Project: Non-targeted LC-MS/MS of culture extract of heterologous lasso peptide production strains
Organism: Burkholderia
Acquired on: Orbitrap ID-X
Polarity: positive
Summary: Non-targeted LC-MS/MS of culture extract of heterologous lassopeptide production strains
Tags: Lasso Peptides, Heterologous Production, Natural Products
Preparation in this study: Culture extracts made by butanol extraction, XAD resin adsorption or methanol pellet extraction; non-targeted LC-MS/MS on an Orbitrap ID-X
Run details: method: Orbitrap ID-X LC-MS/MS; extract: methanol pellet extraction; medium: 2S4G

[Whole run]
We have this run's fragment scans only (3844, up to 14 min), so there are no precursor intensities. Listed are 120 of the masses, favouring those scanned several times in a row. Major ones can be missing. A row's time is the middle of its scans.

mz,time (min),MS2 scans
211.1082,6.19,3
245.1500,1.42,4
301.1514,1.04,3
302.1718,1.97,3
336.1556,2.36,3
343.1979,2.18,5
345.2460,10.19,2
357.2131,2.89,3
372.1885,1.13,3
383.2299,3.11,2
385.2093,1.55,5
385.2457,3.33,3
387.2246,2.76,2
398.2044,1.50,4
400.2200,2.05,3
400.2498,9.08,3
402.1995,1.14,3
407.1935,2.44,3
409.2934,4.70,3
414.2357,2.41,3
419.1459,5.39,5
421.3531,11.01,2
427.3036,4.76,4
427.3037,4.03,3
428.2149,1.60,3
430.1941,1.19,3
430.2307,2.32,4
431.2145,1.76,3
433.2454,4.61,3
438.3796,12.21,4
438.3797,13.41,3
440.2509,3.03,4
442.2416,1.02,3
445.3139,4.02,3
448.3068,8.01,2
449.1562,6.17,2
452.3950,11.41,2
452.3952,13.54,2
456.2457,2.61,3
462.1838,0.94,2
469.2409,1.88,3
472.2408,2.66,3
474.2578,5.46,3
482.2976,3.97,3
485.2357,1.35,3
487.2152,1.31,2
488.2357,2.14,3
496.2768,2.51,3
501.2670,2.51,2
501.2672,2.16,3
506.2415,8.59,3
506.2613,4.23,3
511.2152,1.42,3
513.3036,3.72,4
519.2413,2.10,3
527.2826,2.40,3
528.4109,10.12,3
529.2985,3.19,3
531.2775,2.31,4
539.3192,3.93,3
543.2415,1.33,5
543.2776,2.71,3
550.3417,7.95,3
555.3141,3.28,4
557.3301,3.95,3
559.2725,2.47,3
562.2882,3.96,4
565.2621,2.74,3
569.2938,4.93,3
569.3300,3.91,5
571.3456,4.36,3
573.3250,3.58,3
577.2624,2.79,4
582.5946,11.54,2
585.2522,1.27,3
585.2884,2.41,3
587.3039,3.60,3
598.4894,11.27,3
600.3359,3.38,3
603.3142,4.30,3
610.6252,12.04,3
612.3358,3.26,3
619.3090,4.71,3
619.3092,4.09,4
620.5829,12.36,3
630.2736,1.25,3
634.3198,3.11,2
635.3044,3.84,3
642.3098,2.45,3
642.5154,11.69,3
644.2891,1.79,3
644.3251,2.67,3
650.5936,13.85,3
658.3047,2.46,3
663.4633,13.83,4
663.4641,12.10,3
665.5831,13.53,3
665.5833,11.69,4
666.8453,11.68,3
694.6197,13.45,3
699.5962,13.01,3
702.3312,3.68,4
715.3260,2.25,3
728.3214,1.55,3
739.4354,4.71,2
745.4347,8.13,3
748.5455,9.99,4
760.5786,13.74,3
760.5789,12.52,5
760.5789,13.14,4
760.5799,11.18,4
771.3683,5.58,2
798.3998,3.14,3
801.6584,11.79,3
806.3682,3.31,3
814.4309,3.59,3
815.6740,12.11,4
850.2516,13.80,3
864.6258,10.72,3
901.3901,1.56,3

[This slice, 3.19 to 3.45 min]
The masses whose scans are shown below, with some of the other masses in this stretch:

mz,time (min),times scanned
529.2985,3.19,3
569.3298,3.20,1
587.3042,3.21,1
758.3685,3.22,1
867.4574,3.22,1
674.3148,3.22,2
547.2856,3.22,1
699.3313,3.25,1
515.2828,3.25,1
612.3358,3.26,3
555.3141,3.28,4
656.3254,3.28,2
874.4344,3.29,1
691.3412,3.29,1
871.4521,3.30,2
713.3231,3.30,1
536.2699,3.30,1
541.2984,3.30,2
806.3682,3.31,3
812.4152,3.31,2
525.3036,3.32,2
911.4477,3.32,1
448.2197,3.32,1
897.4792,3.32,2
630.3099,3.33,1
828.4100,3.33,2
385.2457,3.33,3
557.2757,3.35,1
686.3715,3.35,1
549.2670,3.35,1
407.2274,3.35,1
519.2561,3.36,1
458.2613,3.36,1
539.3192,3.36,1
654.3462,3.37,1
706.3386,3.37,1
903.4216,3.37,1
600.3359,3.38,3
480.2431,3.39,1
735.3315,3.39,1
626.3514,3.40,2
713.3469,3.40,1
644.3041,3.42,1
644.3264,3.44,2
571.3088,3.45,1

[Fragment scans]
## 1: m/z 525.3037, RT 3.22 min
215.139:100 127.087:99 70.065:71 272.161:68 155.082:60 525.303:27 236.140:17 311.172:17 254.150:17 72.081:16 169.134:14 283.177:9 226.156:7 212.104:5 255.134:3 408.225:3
Ion formula probably C24H41N6O7+. (p = 0.72).
Fragment ions:
525.303 = precursor
311.172 = C14H23N4O4+
283.177 = C13H23N4O3+
272.161 = C12H22N3O4+
254.150 = C12H20N3O3+
236.140 = C12H18N3O2+
226.156 = C11H20N3O2+
215.139 = C10H19N2O3+
212.104 = C9H14N3O3+
169.134 = C9H17N2O+
155.082 = C7H11N2O2+
127.087 = C6H11N2O+
72.081 = C4H10N+
70.065 = C4H8N+

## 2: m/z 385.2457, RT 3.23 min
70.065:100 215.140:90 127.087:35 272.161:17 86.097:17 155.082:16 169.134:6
Ion C18H33N4O5+, likely [M+H]+ of C18H32N4O5; structure open. (p = 0.99).
Fragment ions:
272.161 = C12H22N3O4+ (C6H11NO lost)
215.140 = C10H19N2O3+ (C8H14N2O2 lost)
169.134 = C9H17N2O+
155.082 = C7H11N2O2+
127.087 = C6H11N2O+
86.097 = C5H12N+
70.065 = C4H8N+
Ranked candidates for C18H32N4O5 [M+H]+:
CC(C)CC(N)C(=O)NCC(=O)N1CCCC1C(=O)NC(C(=O)O)C(C)C (in silico), p=0.11
CCC(C)C(N)C(=O)NCC(=O)N1CCCC1C(=O)NC(C(=O)O)C(C)C (in silico), p=0.09
not listed, p=0.80

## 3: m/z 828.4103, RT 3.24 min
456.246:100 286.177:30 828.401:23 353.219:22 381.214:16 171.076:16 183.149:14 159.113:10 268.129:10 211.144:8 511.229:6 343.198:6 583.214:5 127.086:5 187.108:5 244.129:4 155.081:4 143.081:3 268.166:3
By mass alone: 171.076 C7H11N2O3+, 159.113 C7H15N2O2+. No formula scored well. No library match.

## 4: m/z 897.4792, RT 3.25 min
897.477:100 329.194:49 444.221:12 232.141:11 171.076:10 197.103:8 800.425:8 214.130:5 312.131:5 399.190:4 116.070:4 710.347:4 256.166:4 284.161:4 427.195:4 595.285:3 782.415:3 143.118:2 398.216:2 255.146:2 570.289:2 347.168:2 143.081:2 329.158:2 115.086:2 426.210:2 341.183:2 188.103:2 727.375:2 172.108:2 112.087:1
By mass alone: 171.076 C7H11N2O3+, 116.070 C5H10NO2+. No formula scored well. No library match.

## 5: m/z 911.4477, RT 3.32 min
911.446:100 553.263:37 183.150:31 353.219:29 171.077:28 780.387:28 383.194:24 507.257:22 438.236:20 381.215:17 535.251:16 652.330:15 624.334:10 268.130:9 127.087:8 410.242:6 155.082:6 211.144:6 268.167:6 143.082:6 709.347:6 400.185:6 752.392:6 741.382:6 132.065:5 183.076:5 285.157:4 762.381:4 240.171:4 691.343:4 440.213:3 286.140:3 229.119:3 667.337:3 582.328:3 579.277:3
By mass alone: 171.077 C7H11N2O3+, 155.082 C7H11N2O2+, 143.082 C6H11N2O2+, 132.065 C5H10NO3+, 127.087 C6H11N2O+. No formula scored well. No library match.

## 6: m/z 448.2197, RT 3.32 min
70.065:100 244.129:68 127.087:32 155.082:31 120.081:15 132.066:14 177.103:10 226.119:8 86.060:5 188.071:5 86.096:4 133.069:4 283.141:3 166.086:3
Ion C21H30N5O6+, likely [M+H]+ of C21H29N5O6; structure open. (p = 0.98). Likely class: Polypeptides.
Fragment ions:
244.129 = C10H18N3O4+
226.119 = C10H16N3O3+
188.071 = C11H10NO2+
177.103 = C10H13N2O+
155.082 = C7H11N2O2+
132.066 = C5H10NO3+
127.087 = C6H11N2O+
120.081 = C8H10N+
86.096 = C5H12N+
86.060 = C4H8NO+
70.065 = C4H8N+
Ranked candidates for C21H29N5O6 [M+H]+:
CC(NC(=O)C1CCCN1C(=O)CN)C(=O)NCC(=O)NC(Cc1ccccc1)C(=O)O (in silico), p=0.22
not listed, p=0.78

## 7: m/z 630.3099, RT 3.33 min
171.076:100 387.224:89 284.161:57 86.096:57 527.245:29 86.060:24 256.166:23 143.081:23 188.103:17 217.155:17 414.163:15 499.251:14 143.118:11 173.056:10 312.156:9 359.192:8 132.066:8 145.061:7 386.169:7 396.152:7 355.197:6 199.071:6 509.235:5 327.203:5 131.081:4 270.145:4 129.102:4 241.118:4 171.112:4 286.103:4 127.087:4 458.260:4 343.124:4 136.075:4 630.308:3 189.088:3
Ion formula probably C26H44N7O11+. (p = 0.59).
Fragment ions:
630.308 = precursor
527.245 = C22H35N6O9+ (C4H9NO2 lost)
509.235 = C22H33N6O8+ (C4H11NO3 lost)
499.251 = C21H35N6O8+ (C5H9NO3 lost)
414.163 = C16H24N5O8+
396.152 = C16H22N5O7+
387.224 = C17H31N4O6+
327.203 = C15H27N4O4+
256.166 = C12H22N3O3+
217.155 = C10H21N2O3+
199.071 = C8H11N2O4+
188.103 = C7H14N3O3+
173.056 = C6H9N2O4+
171.076 = C7H11N2O3+
145.061 = C5H9N2O3+
143.118 = C7H15N2O+
143.081 = C6H11N2O2+
132.066 = C5H10NO3+
131.081 = C5H11N2O2+
129.102 = C6H13N2O+
86.096 = C5H12N+
86.060 = C4H8NO+

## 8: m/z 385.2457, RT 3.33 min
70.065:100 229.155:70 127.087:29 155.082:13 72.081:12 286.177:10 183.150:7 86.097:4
Ion C18H33N4O5+, likely [M+H]+ of C18H32N4O5; structure open. (p = 0.98). Likely class: Polypeptides.
Fragment ions:
229.155 = C11H21N2O3+ (C7H12N2O2 lost)
183.150 = C10H19N2O+
155.082 = C7H11N2O2+
127.087 = C6H11N2O+
72.081 = C4H10N+
70.065 = C4H8N+
Ranked candidates for C18H32N4O5 [M+H]+:
CC(C)CC(NC(=O)C1CCCN1C(=O)CNC(=O)C(N)C(C)C)C(=O)O (in silico), p=0.04
CCC(C)C(NC(=O)C1CCCN1C(=O)CNC(=O)C(N)C(C)C)C(=O)O (in silico), p=0.04
CCC(C)C(NC(=O)C1CCCN1C(=O)C(NC(=O)CN)C(C)C)C(=O)O (in silico), p=0.03
not listed, p=0.89

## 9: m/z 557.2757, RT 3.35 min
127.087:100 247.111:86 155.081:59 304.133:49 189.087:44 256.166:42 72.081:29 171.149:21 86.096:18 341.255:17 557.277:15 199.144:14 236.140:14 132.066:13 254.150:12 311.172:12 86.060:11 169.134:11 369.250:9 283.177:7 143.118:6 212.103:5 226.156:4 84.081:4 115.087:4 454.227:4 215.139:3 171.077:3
By mass alone: 171.149 C9H19N2O+, 169.134 C9H17N2O+, 155.081 C7H11N2O2+, 143.118 C7H15N2O+, 132.066 C5H10NO3+, 127.087 C6H11N2O+, 86.096 C5H12N+, 86.060 C4H8NO+, 72.081 C4H10N+. Commonly read as 86.096 (leucine or isoleucine immonium), though other structures fit. No formula scored well. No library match.

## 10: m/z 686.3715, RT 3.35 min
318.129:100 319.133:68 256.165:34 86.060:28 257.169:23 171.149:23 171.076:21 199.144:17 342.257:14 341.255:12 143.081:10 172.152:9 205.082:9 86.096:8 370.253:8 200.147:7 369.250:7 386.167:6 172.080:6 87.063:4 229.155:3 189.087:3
Ion C30H52N7O11+, likely [M+H]+ of C30H51N7O11; structure open. (p = 0.74).
Fragment ions:
386.167 = C15H24N5O7+
369.250 = C18H33N4O4+
341.255 = C17H33N4O3+
319.133 = C21H19O3+
318.129 = C12H20N3O7+
256.165 = C12H22N3O3+
205.082 = C7H13N2O5+
199.144 = C10H19N2O2+
171.149 = C9H19N2O+
171.076 = C7H11N2O3+
143.081 = C6H11N2O2+
86.096 = C5H12N+
86.060 = C4H8NO+

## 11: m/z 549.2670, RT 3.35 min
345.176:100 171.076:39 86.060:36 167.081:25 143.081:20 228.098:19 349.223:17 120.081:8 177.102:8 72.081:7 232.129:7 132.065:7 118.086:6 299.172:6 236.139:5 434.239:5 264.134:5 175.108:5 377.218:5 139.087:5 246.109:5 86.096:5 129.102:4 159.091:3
Ion C25H37N6O8+, likely [M+H]+ of C25H36N6O8; structure open. (p = 0.97). Likely class: Carboxylic acids and derivatives.
Fragment ions:
434.239 = C21H32N5O5+ (C4H5NO3 lost)
345.176 = C14H25N4O6+
299.172 = C13H23N4O4+
264.134 = C13H18N3O3+
246.109 = C9H16N3O5+
236.139 = C12H18N3O2+
232.129 = C9H18N3O4+
228.098 = C9H14N3O4+
177.102 = C10H13N2O+
175.108 = C7H15N2O3+
171.076 = C7H11N2O3+
167.081 = C8H11N2O2+
143.081 = C6H11N2O2+
139.087 = C7H11N2O+
132.065 = C5H10NO3+
129.102 = C6H13N2O+
120.081 = C8H10N+
118.086 = C5H12NO2+
86.096 = C5H12N+
86.060 = C4H8NO+
72.081 = C4H10N+
Ranked candidates for C25H36N6O8 [M+H]+:
CC(C)C(NC(=O)CNC(=O)CNC(=O)C1CC(O)CN1C(=O)C(Cc1ccccc1)NC(=O)CN)C(=O)O (in silico), p=0.07
CC(C)C(NC(=O)C(CC(N)=O)NC(=O)C1CC(O)CN1C(=O)C(Cc1ccccc1)NC(=O)CN)C(=O)O (in silico), p=0.03
not listed, p=0.90

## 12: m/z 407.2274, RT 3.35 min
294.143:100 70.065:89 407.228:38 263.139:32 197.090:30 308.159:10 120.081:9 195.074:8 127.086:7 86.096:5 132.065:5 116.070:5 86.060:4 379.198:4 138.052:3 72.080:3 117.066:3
Appears at about the same time as scan 2, and together they fit one molecule, C18H32N4O5, as [M+H]+ there and [M+Na]+ here. So this ion is probably C18H32N4NaO5+.
Fragment ions:
407.228 = precursor
308.159 = C13H23N3NaO4+ (C5H9NO lost)
294.143 = C12H21N3NaO4+ (C6H11NO lost)
263.139 = C14H19N2O3+
197.090 = C7H14N2NaO3+
195.074 = C7H12N2NaO3+
132.065 = C5H10NO3+
127.086 = C6H11N2O+
120.081 = C8H10N+
116.070 = C5H10NO2+
86.096 = C5H12N+
86.060 = C4H8NO+
70.065 = C4H8N+

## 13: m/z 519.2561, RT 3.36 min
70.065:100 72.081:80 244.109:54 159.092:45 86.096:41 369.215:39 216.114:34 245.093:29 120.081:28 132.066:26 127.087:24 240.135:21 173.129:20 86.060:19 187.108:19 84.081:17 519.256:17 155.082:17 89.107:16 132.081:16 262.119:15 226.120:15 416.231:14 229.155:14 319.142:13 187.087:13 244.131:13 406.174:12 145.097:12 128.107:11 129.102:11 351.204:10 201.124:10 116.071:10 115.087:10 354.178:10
By mass alone: 159.092 C10H11N2+, 155.082 C7H11N2O2+, 145.097 C6H13N2O2+, 132.081 C9H10N+, 132.066 C5H10NO3+, 129.102 C6H13N2O+, 128.107 C7H14NO+, 127.087 C6H11N2O+, 120.081 C8H10N+, 116.071 C5H10NO2+, 115.087 C5H11N2O+, 89.107 C4H13N2+, 86.096 C5H12N+, 86.060 C4H8NO+, 84.081 C5H10N+, 72.081 C4H10N+, 70.065 C4H8N+. Commonly read as 159.092 (tryptophan immonium), 120.081 (phenylalanine immonium), 86.096 (leucine or isoleucine immonium), though other structures fit. Candidate ion formulas, none certain: C23H39N2O11+, score 0.34; C24H43N2O6S2+, score 0.08. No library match.

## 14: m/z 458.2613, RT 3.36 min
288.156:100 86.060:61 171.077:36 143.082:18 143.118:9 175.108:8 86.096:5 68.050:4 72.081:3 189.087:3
Ion C20H36N5O7+, likely [M+H]+ of C20H35N5O7; structure open. (p = 1.00). Likely class: Carboxylic acids and derivatives.
Fragment ions:
288.156 = C12H22N3O5+ (C8H14N2O2 lost)
175.108 = C7H15N2O3+
171.077 = C7H11N2O3+
143.118 = C7H15N2O+
143.082 = C6H11N2O2+
86.096 = C5H12N+
86.060 = C4H8NO+

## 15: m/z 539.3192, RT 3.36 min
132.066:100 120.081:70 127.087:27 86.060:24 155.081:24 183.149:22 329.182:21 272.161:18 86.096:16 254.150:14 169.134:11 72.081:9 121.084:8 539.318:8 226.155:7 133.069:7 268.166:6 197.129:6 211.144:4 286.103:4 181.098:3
Ion C25H43N6O7+, likely [M+H]+ of C25H42N6O7; structure open. This scan alone may not settle the call. (p = 0.89).
Fragment ions:
539.318 = precursor
329.182 = C14H25N4O5+
272.161 = C12H22N3O4+
268.166 = C13H22N3O3+
254.150 = C12H20N3O3+
226.155 = C11H20N3O2+
197.129 = C10H17N2O2+
183.149 = C10H19N2O+
169.134 = C9H17N2O+
155.081 = C7H11N2O2+
132.066 = C5H10NO3+
127.087 = C6H11N2O+
120.081 = C8H10N+
86.096 = C5H12N+
86.060 = C4H8NO+
72.081 = C4H10N+

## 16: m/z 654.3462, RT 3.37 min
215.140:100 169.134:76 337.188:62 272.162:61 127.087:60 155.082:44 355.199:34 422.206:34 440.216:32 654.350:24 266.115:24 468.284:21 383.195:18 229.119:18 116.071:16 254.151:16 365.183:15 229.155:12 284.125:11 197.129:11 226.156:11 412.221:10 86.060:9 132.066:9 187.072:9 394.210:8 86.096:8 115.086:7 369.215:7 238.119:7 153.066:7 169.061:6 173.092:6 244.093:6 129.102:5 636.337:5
By mass alone: 173.092 C7H13N2O3+, 169.134 C9H17N2O+, 169.061 C7H9N2O3+, 155.082 C7H11N2O2+, 153.066 C7H9N2O2+, 132.066 C5H10NO3+, 129.102 C6H13N2O+, 127.087 C6H11N2O+, 116.071 C5H10NO2+, 115.086 C5H11N2O+, 86.096 C5H12N+, 86.060 C4H8NO+. Candidate ion formulas, none certain: C29H48N7O10+, score 0.10. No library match.

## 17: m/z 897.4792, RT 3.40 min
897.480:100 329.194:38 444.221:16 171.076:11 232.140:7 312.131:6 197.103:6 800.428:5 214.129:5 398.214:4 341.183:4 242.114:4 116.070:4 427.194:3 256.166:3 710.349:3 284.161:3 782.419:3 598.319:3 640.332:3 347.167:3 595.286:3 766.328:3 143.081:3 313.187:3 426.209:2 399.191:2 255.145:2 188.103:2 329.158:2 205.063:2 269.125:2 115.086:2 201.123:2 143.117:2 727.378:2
By mass alone: 171.076 C7H11N2O3+, 143.081 C6H11N2O2+, 116.070 C5H10NO2+. No formula scored well. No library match.

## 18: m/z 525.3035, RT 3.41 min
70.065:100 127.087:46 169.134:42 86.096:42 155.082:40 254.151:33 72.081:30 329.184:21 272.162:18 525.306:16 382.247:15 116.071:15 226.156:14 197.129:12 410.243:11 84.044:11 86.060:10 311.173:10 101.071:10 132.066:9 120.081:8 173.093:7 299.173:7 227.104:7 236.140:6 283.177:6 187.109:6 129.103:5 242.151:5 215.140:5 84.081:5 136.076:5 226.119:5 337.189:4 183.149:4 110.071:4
By mass alone: 169.134 C9H17N2O+, 155.082 C7H11N2O2+, 132.066 C5H10NO3+, 129.103 C6H13N2O+, 127.087 C6H11N2O+, 120.081 C8H10N+, 116.071 C5H10NO2+, 101.071 C4H9N2O+, 86.096 C5H12N+, 86.060 C4H8NO+, 84.044 C4H6NO+, 72.081 C4H10N+, 70.065 C4H8N+. Commonly read as 86.096 (leucine or isoleucine immonium), 70.065 (proline immonium), though other structures fit. Candidate ion formulas, none certain: C24H41N6O7+, score 0.10. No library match.

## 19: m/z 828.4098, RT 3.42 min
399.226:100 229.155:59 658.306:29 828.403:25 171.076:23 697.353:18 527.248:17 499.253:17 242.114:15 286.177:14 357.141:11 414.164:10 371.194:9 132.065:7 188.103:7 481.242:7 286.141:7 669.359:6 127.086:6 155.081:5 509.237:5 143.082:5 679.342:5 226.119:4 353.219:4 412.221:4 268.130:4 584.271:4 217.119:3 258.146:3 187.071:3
By mass alone: 171.076 C7H11N2O3+, 155.081 C7H11N2O2+, 143.082 C6H11N2O2+, 132.065 C5H10NO3+, 127.086 C6H11N2O+. No formula scored well. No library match.

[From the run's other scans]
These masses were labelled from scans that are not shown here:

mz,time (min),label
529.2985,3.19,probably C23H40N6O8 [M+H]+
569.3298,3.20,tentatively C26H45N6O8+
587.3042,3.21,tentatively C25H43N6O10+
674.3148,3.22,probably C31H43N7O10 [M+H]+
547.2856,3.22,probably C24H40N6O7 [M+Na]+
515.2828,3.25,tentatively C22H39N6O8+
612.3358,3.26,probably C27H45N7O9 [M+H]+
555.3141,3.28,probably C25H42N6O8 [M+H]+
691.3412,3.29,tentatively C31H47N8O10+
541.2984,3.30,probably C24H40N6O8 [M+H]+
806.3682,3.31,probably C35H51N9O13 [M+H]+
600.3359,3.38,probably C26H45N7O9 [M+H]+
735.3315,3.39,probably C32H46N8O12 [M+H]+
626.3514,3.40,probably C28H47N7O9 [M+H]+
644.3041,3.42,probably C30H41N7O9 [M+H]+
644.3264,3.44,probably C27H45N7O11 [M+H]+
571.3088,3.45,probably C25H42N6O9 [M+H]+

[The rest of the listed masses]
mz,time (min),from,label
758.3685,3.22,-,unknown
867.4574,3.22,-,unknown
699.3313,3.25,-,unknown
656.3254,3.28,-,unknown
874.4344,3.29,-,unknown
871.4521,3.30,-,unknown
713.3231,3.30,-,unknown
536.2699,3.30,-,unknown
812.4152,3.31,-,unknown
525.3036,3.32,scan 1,tentatively C24H41N6O7+
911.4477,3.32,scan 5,unknown
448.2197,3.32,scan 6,probably C21H29N5O6 [M+H]+
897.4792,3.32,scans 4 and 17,unknown
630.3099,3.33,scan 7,tentatively C26H44N7O11+
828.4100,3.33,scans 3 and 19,unknown
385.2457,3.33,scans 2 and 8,probably C18H32N4O5 [M+H]+
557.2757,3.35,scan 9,unknown
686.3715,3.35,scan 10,probably C30H51N7O11 [M+H]+
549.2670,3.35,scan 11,probably C25H36N6O8 [M+H]+
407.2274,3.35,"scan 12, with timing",probably [M+Na]+ of the molecule that gives 385.2457 (C18H32N4O5)
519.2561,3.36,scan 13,unknown
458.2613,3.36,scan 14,probably C20H35N5O7 [M+H]+
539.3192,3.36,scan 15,probably C25H42N6O7 [M+H]+
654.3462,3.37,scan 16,unknown
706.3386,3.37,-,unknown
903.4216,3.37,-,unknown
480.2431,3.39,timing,probably [M+Na]+ of the molecule that gives 458.2613 (C20H35N5O7)
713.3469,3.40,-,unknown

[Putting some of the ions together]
- At 3.33 min, 2 masses probably come from one molecule, C18H32N4O5: 385.2457 [M+H]+ and 407.2274 [M+Na]+.
- At 3.36 min, 2 masses probably come from one molecule, C20H35N5O7: 458.2613 [M+H]+ and 480.2431 [M+Na]+.